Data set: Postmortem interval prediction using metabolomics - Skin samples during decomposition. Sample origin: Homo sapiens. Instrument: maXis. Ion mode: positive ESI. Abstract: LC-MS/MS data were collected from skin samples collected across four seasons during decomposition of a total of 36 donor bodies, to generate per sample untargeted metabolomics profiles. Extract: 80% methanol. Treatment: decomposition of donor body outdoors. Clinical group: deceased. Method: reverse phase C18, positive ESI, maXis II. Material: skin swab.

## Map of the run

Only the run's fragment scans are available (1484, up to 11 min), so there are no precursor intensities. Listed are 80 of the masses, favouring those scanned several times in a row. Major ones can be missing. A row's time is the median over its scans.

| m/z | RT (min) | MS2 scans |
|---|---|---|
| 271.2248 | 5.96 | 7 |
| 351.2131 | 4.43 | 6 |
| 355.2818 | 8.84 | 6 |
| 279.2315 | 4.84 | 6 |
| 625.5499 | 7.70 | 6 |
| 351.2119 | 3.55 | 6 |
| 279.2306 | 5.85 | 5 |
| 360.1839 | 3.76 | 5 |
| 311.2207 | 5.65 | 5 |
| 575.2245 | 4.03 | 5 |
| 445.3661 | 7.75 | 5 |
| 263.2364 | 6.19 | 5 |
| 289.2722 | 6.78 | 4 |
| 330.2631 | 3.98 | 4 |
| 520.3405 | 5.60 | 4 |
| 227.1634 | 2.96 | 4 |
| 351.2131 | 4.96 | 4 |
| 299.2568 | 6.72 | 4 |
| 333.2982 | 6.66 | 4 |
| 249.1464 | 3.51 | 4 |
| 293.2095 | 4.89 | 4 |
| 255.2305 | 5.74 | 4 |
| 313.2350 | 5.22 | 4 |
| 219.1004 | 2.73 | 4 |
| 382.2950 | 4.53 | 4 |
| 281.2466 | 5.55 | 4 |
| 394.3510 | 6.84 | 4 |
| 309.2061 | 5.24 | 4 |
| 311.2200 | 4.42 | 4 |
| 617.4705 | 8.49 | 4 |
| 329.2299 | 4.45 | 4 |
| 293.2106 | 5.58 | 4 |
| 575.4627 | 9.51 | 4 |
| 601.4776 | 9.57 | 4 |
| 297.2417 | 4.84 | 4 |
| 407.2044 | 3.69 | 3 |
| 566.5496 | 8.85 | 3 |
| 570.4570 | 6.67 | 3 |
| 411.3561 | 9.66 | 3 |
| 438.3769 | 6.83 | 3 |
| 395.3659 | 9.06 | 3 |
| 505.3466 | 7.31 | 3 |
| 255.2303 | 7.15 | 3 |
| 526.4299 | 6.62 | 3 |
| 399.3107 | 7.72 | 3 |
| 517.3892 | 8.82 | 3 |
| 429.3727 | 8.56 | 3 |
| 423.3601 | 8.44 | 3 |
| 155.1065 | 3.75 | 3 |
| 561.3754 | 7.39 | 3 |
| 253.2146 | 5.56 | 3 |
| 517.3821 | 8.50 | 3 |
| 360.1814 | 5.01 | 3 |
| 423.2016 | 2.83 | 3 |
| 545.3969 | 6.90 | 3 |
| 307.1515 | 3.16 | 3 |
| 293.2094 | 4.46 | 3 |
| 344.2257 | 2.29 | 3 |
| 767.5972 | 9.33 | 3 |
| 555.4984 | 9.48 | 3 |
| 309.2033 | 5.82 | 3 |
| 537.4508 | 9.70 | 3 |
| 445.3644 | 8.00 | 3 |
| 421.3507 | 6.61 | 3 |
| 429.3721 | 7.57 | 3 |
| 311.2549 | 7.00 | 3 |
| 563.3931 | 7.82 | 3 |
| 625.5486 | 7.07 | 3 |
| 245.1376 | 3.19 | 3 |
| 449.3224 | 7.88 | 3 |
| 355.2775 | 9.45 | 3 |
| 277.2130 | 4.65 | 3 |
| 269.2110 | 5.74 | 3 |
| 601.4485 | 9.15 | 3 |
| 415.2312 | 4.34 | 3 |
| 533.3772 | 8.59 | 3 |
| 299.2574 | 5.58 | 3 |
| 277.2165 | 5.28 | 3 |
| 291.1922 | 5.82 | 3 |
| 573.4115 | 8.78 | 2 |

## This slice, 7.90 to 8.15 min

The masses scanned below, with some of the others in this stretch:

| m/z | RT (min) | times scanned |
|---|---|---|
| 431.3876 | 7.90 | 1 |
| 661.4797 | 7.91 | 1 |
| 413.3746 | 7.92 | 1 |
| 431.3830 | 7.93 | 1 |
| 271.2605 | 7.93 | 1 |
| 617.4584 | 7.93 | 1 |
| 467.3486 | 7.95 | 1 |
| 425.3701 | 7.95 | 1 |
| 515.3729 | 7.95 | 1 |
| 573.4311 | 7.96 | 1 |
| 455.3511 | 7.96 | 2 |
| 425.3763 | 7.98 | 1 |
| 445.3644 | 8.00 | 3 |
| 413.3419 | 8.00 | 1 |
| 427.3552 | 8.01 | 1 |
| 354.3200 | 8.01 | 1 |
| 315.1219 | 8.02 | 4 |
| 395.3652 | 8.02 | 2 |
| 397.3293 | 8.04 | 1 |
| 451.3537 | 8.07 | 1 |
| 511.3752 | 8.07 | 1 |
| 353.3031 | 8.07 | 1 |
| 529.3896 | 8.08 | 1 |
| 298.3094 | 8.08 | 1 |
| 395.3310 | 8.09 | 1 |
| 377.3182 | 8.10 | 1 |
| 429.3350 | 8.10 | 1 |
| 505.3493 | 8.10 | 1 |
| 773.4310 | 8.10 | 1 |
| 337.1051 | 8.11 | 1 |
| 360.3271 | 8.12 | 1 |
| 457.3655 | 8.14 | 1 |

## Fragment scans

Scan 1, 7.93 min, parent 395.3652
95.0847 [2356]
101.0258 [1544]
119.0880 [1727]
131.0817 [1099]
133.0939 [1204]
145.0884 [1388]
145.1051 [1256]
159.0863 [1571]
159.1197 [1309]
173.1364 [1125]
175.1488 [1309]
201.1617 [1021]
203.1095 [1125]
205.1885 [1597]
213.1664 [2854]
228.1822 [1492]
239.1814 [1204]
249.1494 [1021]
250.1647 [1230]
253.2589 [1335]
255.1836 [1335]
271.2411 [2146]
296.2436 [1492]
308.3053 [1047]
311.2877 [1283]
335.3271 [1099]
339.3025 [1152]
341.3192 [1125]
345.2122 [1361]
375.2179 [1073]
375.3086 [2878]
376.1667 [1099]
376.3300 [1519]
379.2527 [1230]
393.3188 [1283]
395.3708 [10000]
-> Ion formula probably C29H47+. A better scan would help confirm this. Some main peaks are unassigned, so the spectrum may be mixed.

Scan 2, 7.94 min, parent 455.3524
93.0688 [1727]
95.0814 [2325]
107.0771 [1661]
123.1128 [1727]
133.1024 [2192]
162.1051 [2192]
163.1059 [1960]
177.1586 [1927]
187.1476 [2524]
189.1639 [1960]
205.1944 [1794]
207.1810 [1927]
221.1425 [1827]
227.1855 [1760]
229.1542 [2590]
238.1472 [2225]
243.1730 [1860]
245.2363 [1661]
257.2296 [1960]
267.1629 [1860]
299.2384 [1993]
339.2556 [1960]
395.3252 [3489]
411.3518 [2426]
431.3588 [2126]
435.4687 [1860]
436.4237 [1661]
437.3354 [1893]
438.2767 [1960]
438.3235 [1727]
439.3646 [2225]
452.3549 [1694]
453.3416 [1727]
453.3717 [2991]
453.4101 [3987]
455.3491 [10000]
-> Ion formula probably C30H47O3+. A better scan would help confirm this. Some main peaks are unassigned, so the spectrum may be mixed.

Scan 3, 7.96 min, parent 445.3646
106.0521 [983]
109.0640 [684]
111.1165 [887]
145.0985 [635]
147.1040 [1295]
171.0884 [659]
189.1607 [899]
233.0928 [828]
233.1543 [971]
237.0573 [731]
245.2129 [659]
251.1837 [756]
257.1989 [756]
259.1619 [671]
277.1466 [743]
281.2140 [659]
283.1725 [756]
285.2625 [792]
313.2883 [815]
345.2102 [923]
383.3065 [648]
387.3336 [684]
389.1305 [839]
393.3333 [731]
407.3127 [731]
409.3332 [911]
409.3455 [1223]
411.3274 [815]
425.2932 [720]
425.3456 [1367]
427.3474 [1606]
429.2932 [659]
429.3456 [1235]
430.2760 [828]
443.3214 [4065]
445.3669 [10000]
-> Ion formula probably C29H49O3+. A better scan would help confirm this.

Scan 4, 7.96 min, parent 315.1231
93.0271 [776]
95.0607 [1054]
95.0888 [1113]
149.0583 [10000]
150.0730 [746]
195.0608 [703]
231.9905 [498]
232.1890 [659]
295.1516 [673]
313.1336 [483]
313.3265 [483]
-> Likely Diethylene glycol dibenzoate, O=C(OCCOCCOC(=O)c1ccccc1)c1ccccc1 (C18H18O5, [M+H]+). A better scan would help confirm this.
Fragment ions:
- 149.0583 C9H9O2+ (piece *CCOC(=O)c1ccccc1)
Candidates for C18H18O5 [M+H]+, with the chance of each:
- Diethylene glycol dibenzoate, O=C(OCCOCCOC(=O)c1ccccc1)c1ccccc1: 83%
- other: 17%

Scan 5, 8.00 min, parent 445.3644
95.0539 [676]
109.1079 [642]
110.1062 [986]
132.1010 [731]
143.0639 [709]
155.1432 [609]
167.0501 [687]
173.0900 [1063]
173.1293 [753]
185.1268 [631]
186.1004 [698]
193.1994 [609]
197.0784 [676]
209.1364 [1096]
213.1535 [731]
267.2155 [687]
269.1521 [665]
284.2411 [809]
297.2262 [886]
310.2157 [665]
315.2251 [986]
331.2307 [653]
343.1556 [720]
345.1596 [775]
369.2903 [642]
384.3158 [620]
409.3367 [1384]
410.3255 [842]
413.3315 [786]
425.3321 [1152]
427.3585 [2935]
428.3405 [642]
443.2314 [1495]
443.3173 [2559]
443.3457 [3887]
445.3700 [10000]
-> Ion formula probably C29H49O3+. A better scan would help confirm this.

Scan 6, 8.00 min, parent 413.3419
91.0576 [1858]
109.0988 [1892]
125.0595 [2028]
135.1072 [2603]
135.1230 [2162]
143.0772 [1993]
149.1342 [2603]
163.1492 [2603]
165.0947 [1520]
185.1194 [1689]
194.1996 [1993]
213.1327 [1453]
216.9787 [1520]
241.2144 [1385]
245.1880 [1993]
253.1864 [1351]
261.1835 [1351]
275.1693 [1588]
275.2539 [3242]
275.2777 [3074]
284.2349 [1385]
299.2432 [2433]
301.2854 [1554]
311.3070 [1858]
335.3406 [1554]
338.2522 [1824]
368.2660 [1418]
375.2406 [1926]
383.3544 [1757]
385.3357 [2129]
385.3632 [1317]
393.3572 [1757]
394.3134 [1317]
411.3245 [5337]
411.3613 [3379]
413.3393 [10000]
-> Ion formula probably C28H45O2+. A better scan would help confirm this. Some main peaks are unassigned, so the spectrum may be mixed.

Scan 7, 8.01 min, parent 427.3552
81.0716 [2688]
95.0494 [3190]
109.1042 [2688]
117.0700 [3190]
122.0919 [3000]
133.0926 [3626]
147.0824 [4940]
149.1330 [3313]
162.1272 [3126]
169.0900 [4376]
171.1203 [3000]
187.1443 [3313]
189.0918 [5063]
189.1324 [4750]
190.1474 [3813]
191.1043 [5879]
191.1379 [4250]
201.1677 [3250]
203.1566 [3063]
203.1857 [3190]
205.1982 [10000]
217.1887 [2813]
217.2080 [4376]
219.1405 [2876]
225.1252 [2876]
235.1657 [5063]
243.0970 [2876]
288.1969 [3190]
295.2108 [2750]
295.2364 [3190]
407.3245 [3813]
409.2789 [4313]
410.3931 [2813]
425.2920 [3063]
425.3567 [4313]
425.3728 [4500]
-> Ion formula probably C29H47O2+. A better scan would help confirm this. Some main peaks are unassigned, so the spectrum may be mixed.

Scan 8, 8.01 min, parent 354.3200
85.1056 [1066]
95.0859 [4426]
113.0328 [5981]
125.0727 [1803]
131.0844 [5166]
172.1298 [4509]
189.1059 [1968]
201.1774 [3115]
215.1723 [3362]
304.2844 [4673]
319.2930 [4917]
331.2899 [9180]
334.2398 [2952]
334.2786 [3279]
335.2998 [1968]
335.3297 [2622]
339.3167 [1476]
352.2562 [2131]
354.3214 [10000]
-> Small ions: 125.0727 C6H9N2O+, 113.0328 C4H5N2O2+, 95.0859 C7H11+. No confident formula. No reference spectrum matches.

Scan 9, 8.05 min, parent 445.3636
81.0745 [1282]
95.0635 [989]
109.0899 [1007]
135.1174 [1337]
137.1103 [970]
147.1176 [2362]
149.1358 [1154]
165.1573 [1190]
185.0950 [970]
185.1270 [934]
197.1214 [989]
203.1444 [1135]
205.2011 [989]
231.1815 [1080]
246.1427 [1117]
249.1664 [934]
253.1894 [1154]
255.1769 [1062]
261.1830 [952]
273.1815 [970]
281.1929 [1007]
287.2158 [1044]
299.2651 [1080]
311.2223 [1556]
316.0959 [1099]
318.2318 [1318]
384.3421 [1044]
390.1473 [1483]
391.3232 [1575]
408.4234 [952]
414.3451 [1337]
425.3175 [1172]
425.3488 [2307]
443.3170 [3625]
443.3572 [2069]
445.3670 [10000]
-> Ion formula probably C29H49O3+. A better scan would help confirm this. Some main peaks are unassigned, so the spectrum may be mixed.

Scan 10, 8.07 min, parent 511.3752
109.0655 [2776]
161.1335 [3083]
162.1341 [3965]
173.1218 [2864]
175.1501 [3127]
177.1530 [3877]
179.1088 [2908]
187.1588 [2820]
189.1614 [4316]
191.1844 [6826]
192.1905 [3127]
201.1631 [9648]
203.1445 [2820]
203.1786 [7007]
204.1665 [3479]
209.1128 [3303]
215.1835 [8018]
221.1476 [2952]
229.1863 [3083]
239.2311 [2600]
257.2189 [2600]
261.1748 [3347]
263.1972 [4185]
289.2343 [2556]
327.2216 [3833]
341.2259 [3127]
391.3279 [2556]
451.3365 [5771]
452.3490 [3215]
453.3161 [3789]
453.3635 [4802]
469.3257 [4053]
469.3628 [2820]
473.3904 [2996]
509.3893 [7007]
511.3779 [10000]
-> Ion formula probably C33H51O4+. A better scan would help confirm this. Some main peaks are unassigned, so the spectrum may be mixed.

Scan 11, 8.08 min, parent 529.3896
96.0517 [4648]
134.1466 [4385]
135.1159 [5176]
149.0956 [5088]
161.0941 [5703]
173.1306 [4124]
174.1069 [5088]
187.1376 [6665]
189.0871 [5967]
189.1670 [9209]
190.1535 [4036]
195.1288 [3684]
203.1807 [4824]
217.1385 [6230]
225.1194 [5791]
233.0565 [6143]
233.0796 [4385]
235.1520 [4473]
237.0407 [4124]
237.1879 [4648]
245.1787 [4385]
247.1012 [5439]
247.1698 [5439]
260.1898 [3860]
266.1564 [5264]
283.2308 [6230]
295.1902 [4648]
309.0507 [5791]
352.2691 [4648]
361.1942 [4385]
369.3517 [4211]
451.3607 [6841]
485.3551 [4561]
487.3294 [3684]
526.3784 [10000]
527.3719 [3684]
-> Ion formula probably C33H53O5+. A better scan would help confirm this. Some main peaks are unassigned, so the spectrum may be mixed.

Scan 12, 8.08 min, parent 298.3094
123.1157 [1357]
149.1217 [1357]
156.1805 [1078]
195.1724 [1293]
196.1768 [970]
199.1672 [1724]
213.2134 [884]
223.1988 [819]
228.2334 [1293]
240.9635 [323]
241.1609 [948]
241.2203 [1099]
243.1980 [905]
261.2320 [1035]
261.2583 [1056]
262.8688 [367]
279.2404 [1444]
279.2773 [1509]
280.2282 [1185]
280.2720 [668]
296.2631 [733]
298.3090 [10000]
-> Ion formula probably C19H40NO+. A better scan would help confirm this.

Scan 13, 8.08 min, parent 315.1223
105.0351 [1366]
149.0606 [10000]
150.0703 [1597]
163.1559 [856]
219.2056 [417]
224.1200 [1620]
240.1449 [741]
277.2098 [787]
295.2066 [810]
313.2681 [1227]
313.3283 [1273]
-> Likely Diethylene glycol dibenzoate, O=C(OCCOCCOC(=O)c1ccccc1)c1ccccc1 (C18H18O5, [M+H]+).
Fragment ions:
- 105.0351 C7H5O+ benzoyl
- 149.0606 C9H9O2+ (piece *CCOC(=O)c1ccccc1)
Candidates for C18H18O5 [M+H]+, with the chance of each:
- Diethylene glycol dibenzoate, O=C(OCCOCCOC(=O)c1ccccc1)c1ccccc1: 77%
- other: 23%

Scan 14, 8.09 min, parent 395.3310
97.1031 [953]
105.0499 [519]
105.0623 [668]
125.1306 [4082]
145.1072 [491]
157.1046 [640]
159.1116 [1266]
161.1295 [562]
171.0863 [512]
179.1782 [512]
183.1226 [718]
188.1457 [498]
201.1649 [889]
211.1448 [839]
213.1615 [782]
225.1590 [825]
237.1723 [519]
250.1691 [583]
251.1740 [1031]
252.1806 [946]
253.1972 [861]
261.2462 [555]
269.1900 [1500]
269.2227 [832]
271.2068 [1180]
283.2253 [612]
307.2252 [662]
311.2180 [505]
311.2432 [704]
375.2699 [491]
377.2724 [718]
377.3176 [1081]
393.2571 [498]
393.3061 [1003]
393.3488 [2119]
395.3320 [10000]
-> Ion formula probably C28H43O+. This ion alone may not settle the call.

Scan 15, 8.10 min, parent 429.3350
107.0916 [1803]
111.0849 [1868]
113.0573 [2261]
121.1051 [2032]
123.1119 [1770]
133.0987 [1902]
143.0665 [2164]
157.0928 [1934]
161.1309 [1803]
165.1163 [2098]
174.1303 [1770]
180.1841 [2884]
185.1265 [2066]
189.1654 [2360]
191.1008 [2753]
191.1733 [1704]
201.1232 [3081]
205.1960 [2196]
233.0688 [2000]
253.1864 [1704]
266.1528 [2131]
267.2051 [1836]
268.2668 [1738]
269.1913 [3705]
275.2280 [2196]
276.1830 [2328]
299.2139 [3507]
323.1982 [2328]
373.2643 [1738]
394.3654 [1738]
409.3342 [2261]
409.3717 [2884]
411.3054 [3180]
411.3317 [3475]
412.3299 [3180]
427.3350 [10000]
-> Ion formula probably C28H45O3+. Some main peaks are unassigned, so the spectrum may be mixed.

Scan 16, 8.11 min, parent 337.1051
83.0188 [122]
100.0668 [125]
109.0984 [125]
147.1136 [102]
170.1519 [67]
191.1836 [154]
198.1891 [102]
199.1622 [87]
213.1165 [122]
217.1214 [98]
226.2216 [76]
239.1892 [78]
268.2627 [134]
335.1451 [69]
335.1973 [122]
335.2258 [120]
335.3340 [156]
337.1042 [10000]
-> Ion formula probably C18H18NaO5+. This ion alone may not settle the call.

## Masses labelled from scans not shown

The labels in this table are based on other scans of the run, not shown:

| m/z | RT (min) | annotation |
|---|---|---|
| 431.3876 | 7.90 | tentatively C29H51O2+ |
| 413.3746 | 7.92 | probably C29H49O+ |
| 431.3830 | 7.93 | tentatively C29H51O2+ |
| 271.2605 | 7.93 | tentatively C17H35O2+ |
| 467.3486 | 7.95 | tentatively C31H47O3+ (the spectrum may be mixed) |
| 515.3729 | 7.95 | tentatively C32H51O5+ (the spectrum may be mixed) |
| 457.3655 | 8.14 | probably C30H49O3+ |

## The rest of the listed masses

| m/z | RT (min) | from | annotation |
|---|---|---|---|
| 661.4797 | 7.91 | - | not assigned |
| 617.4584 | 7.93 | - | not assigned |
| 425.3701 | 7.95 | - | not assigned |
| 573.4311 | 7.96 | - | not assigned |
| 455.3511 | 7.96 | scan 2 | tentatively C30H47O3+ (the spectrum may be mixed) |
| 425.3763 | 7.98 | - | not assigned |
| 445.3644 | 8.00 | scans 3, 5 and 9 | tentatively C29H49O3+ |
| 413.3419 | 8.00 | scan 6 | tentatively C28H45O2+ (the spectrum may be mixed) |
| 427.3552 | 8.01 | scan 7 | tentatively C29H47O2+ (the spectrum may be mixed) |
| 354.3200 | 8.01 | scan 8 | not assigned |
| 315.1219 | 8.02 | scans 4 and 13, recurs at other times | likely Diethylene glycol dibenzoate, C18H18O5 [M+H]+, usually a lab contaminant (perhaps background, or a peak's tail) |
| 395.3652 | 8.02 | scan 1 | tentatively C29H47+ (the spectrum may be mixed) |
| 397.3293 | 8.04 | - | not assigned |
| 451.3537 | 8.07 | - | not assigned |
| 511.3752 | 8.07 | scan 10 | tentatively C33H51O4+ (the spectrum may be mixed) |
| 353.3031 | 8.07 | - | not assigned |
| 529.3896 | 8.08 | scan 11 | tentatively C33H53O5+ (the spectrum may be mixed) |
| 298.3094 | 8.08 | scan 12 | tentatively C19H40NO+ |
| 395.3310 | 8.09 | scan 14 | tentatively C28H43O+ |
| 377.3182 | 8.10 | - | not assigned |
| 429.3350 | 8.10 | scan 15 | tentatively C28H45O3+ (the spectrum may be mixed) |
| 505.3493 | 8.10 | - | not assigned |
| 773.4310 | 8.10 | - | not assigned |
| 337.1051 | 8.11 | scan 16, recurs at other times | tentatively C18H18NaO5+ (perhaps background, or a peak's tail) |
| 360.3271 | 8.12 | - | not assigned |